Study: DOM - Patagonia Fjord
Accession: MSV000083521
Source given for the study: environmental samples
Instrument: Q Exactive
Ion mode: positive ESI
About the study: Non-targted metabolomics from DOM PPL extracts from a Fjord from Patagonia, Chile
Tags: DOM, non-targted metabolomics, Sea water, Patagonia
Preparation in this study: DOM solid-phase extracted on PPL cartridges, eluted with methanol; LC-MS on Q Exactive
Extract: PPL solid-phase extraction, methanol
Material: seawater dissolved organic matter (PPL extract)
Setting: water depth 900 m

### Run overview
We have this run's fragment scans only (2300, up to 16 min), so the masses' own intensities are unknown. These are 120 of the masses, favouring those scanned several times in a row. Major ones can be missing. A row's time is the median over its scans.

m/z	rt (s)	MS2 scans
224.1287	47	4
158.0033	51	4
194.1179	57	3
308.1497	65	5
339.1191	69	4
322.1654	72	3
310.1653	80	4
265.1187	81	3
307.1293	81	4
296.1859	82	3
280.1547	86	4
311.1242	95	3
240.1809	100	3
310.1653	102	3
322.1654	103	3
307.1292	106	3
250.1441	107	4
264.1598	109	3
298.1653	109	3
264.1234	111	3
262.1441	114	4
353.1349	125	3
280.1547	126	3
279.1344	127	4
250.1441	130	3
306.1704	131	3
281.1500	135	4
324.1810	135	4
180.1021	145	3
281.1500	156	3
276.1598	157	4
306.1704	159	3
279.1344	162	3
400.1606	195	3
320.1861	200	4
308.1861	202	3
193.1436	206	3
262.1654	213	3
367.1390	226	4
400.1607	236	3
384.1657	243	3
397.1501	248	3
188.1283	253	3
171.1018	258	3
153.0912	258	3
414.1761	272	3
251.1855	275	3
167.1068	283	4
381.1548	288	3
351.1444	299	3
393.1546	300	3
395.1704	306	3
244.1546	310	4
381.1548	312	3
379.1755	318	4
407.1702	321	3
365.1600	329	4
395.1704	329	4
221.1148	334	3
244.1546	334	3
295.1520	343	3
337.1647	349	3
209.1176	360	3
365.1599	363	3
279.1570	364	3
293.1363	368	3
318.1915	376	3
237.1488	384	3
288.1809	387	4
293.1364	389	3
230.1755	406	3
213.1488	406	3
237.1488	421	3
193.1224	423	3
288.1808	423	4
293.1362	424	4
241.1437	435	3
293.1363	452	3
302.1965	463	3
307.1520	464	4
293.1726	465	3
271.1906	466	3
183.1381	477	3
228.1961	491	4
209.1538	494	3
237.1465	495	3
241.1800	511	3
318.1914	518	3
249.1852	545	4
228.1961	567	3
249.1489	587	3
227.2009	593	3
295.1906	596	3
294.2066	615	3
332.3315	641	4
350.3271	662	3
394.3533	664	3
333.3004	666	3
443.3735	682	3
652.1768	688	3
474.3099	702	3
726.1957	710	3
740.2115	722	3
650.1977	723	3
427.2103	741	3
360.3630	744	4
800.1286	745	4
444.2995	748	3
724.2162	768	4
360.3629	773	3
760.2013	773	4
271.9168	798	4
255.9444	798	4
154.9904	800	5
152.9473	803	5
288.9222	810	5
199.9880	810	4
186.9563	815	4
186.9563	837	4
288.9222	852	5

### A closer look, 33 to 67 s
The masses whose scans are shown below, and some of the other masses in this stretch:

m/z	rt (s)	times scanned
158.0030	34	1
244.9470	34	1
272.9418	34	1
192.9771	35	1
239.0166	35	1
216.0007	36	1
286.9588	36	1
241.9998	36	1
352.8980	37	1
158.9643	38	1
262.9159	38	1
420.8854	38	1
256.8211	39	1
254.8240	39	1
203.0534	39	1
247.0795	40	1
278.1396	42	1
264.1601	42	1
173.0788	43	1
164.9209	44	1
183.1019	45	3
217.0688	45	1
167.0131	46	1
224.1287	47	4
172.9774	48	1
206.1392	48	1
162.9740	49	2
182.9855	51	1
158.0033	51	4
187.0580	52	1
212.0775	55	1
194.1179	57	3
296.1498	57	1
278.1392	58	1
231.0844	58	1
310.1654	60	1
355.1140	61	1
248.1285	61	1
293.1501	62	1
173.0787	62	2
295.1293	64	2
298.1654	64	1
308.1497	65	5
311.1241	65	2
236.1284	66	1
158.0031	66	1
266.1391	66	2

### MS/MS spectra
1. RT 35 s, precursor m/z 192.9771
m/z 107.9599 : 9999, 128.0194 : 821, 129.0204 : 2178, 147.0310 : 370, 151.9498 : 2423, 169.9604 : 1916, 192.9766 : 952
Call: Likely calcium adduct ion: CaC3H4N3O3Na+.

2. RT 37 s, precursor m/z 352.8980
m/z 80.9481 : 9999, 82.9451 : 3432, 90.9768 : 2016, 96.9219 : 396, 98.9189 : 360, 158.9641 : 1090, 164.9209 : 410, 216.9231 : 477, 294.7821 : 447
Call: Likely inorganic or metal-containing ion.

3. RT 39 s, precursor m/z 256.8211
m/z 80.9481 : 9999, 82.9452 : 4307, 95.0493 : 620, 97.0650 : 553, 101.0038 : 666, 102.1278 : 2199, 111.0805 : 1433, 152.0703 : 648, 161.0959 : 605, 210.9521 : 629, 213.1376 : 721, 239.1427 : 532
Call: No confident match or formula.

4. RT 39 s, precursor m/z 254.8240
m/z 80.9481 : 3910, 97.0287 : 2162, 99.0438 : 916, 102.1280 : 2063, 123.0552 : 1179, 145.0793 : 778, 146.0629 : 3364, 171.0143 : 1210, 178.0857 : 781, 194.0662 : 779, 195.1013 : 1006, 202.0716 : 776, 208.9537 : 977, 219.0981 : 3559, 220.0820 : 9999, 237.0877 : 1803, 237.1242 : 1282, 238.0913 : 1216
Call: Likely salt cluster ion: Cl4Na5+.

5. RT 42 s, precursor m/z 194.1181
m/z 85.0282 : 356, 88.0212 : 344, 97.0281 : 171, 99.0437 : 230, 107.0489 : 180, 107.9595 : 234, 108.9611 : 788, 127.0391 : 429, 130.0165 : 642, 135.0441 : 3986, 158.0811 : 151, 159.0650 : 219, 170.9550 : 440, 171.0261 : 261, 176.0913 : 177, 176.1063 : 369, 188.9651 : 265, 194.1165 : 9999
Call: Tentative composition C11H16NO2+.
Peak assignments: 194.1165 = precursor | 176.1063 = C11H14NO+ | 135.0441 = C8H7O2+ | 107.0489 = C7H7O+ | 99.0437 = C5H7O2+ | 97.0281 = C5H5O2+ | 85.0282 = C4H5O2+

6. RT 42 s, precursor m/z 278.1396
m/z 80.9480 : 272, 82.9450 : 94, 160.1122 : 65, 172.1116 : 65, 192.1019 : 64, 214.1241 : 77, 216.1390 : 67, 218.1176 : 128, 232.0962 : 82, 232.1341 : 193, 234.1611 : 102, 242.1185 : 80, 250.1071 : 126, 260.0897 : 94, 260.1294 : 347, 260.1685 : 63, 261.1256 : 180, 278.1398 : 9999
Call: The ion is C15H20NO4+.

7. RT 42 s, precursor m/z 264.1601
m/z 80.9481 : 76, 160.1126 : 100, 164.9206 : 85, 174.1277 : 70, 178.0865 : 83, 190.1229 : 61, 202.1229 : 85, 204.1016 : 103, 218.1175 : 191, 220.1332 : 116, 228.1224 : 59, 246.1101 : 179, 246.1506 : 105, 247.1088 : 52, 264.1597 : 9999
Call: Tentative composition C15H22NO3+. The call may need more than this one scan.
Peak assignments: 264.1597 = precursor | 220.1332 = C13H18NO2+ | 218.1175 = C13H16NO2+ | 204.1016 = C12H14NO2+ | 202.1229 = C13H16NO+ | 190.1229 = C12H16NO+ | 178.0865 = C10H12NO2+ | 174.1277 = C12H16N+ | 160.1126 = C11H14N+

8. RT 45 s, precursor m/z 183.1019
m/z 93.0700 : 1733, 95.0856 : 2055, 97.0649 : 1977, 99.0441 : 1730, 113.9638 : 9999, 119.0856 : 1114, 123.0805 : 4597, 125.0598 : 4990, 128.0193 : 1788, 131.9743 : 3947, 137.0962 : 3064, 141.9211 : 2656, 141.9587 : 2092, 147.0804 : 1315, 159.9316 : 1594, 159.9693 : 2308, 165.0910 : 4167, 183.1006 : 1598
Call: Ion C10H15O3+, likely [M+H]+ of C10H14O3; structure open.
Peak assignments: 183.1006 = precursor | 165.0910 = C10H13O2+ | 147.0804 = C10H11O+ | 137.0962 = C9H13O+ | 125.0598 = C7H9O2+ | 119.0856 = C9H11+ | 99.0441 = C5H7O2+ | 97.0649 = C6H9O+ | 95.0856 = C7H11+ | 93.0700 = C7H9+

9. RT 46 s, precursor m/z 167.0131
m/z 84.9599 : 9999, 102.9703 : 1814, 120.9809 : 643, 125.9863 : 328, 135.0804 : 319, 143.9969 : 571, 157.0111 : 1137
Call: Likely inorganic or metal-containing ion.

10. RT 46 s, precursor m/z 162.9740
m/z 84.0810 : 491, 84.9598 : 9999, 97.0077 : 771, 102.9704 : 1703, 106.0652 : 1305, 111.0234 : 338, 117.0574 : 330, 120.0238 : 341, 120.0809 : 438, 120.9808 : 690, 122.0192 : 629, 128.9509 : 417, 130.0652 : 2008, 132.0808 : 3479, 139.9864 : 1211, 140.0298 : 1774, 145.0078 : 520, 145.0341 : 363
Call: No confident match or formula.

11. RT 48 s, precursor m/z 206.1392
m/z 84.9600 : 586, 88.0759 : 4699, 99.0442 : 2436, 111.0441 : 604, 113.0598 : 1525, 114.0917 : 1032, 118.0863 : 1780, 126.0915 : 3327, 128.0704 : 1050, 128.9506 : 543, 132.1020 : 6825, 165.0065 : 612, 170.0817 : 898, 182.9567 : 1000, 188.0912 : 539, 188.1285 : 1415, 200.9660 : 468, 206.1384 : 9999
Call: Ion C9H20NO4+, likely [M+H]+ of C9H19NO4; structure open.
Peak assignments: 206.1384 = precursor | 188.1285 = C9H18NO3+ | 132.1020 = C6H14NO2+ | 128.0704 = C6H10NO2+ | 126.0915 = C7H12NO+ | 118.0863 = C5H12NO2+ | 114.0917 = C6H12NO+ | 113.0598 = C6H9O2+ | 111.0441 = C6H7O2+ | 99.0442 = C5H7O2+ | 88.0759 = C4H10NO+

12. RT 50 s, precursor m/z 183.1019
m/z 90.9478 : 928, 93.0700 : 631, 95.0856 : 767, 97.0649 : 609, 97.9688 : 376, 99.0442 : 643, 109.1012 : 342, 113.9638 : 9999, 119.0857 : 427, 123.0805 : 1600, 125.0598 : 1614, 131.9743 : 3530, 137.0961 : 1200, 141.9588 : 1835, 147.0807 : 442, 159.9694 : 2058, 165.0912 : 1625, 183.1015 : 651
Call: Likely inorganic or metal-containing ion.

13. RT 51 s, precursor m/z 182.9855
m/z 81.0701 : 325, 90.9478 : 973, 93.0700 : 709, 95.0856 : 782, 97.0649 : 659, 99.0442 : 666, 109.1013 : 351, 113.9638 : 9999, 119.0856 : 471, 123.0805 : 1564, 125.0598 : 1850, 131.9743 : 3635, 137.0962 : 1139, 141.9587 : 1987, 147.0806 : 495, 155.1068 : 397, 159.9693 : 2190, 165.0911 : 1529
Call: Likely iron adduct ion: FeC5H7N2O2+. A better scan would help confirm this.

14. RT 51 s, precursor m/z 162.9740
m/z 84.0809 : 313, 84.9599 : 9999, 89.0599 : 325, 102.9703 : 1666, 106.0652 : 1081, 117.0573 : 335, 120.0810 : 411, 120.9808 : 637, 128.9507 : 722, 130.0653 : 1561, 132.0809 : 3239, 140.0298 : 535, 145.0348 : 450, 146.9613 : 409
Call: Unknown.

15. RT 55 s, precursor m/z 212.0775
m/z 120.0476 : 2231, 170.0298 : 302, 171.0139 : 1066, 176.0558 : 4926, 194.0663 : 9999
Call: Tentative composition C6H14NO7+. This ion alone may not settle the call.
Peak assignments: 194.0663 = C6H12NO6+ | 176.0558 = C6H10NO5+

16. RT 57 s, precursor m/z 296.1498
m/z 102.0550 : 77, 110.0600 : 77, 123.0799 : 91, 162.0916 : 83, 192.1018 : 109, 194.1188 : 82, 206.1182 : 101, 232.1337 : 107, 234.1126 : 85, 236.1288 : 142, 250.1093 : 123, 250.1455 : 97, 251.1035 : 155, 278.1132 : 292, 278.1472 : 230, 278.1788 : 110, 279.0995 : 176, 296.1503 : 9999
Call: Tentative composition C15H22NO5+. This ion alone may not settle the call.

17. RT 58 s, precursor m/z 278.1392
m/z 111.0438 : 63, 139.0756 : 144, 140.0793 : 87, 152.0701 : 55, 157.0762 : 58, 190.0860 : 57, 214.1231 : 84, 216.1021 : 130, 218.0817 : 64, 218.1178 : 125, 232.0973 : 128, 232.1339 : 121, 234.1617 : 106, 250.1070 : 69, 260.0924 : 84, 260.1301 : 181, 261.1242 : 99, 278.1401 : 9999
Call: Ion C15H20NO4+, likely [M+H]+ of C15H19NO4; structure open.
Peak assignments: 278.1401 = precursor | 250.1070 = C13H16NO4+ | 232.1339 = C14H18NO2+ | 232.0973 = C13H14NO3+ | 218.1178 = C13H16NO2+ | 218.0817 = C12H12NO3+ | 216.1021 = C13H14NO2+ | 214.1231 = C14H16NO+ | 190.0860 = C11H12NO2+ | 152.0701 = C8H10NO2+ | 139.0756 = C8H11O2+ | 111.0438 = C6H7O2+

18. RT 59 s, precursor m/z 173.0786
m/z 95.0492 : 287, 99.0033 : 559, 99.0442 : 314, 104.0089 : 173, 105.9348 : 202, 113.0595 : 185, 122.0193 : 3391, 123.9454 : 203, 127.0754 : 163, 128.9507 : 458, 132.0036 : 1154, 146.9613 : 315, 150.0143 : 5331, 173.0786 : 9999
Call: Tentative composition C6H14NaO4+.

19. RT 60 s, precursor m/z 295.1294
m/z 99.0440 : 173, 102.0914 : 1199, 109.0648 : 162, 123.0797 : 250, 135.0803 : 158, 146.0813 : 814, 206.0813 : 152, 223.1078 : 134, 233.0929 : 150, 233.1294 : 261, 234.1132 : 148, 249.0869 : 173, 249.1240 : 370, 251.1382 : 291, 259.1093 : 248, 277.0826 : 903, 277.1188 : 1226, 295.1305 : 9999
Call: Precursor loses H2O to 277.1188, CO2 to 251.1382, CH2O2 to 249.1240, C2H6O to 249.0869. By mass alone: 146.0813 C6H12NO3+, 135.0803 C9H11O+, 109.0648 C7H9O+, 102.0914 C5H12NO+, 99.0440 C5H7O2+.

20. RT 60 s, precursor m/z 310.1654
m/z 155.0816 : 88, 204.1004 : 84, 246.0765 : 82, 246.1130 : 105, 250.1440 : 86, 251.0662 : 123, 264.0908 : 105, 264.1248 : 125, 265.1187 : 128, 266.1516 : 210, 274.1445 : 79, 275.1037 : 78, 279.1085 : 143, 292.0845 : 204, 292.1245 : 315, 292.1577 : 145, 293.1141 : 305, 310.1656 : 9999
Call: Precursor loses 2 H2O to 274.1445, C2H4O2 to 250.1440.

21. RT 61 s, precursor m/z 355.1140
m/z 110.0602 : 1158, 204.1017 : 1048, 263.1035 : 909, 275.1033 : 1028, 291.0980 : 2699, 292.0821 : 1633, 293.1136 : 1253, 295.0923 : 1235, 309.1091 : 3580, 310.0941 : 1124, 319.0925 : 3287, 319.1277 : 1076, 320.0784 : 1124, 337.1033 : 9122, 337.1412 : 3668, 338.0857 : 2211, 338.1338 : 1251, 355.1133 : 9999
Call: Ion C15H19N2O8+, likely [M+H]+ of C15H18N2O8; structure open.
Peak assignments: 355.1133 = precursor | 337.1033 = C15H17N2O7+ | 319.0925 = C15H15N2O6+ | 309.1091 = C14H17N2O6+ | 295.0923 = C13H15N2O6+ | 293.1136 = C14H17N2O5+ | 292.0821 = C14H14NO6+ | 291.0980 = C14H15N2O5+ | 275.1033 = C14H15N2O4+ | 263.1035 = C13H15N2O4+ | 204.1017 = C12H14NO2+ | 110.0602 = C6H8NO+

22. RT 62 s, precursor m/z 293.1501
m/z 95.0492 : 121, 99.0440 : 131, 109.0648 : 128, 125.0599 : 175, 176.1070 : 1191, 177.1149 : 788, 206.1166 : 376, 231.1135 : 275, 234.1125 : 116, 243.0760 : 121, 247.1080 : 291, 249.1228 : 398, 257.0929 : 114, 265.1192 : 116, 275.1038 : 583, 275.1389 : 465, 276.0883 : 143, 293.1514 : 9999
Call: Precursor loses H2O to 275.1389, C2H6O to 247.1080. By mass alone: 125.0599 C7H9O2+, 109.0648 C7H9O+, 99.0440 C5H7O2+, 95.0492 C6H7O+.

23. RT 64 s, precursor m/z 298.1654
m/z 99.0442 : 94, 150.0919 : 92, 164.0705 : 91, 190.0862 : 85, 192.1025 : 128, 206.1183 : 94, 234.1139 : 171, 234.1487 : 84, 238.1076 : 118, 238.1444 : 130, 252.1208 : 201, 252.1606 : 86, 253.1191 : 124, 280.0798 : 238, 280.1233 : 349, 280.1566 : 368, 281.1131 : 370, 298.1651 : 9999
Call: Tentative composition C15H24NO5+. This ion alone may not settle the call.

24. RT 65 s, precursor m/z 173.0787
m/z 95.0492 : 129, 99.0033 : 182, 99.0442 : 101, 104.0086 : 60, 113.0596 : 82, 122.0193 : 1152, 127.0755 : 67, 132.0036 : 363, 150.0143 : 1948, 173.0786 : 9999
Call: Tentative composition C6H14NaO4+. A better scan would help confirm this.

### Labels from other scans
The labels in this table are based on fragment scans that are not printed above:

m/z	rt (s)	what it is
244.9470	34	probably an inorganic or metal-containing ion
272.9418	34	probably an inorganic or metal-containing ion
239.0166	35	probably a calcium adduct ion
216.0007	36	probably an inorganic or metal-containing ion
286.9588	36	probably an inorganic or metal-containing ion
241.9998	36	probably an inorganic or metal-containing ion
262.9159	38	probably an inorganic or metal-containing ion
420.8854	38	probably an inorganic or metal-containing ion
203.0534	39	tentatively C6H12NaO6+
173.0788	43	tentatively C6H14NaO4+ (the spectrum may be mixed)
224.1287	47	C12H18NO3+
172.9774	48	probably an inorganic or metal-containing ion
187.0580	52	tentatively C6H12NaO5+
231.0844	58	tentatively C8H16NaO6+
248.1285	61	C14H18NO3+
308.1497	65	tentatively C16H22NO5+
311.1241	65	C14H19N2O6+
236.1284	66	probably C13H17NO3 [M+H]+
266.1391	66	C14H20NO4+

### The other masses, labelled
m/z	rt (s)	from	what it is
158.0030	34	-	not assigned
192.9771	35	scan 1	probably a calcium adduct ion
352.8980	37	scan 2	probably an inorganic or metal-containing ion
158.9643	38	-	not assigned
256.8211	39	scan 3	not assigned
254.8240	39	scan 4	probably a salt cluster ion
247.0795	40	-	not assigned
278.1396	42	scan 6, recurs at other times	probably C15H20NO4+ (perhaps background, or a peak's tail)
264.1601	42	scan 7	tentatively C15H22NO3+
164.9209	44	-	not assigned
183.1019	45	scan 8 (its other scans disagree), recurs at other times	probably C10H14O3 [M+H]+ (perhaps background, or a peak's tail)
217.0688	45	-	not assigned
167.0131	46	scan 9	probably an inorganic or metal-containing ion
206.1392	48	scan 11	probably C9H19NO4 [M+H]+
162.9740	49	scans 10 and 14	not assigned
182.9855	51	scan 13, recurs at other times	probably an iron adduct ion (perhaps background, or a peak's tail)
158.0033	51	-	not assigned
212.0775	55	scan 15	tentatively C6H14NO7+
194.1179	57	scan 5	tentatively C11H16NO2+
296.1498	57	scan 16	tentatively C15H22NO5+
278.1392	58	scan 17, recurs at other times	probably C15H19NO4 [M+H]+ (perhaps background, or a peak's tail)
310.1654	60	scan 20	not assigned
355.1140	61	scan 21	probably C15H18N2O8 [M+H]+
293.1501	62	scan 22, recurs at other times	not assigned (perhaps background, or a peak's tail)
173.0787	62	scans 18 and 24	tentatively C6H14NaO4+
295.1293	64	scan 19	not assigned
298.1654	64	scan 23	tentatively C15H24NO5+
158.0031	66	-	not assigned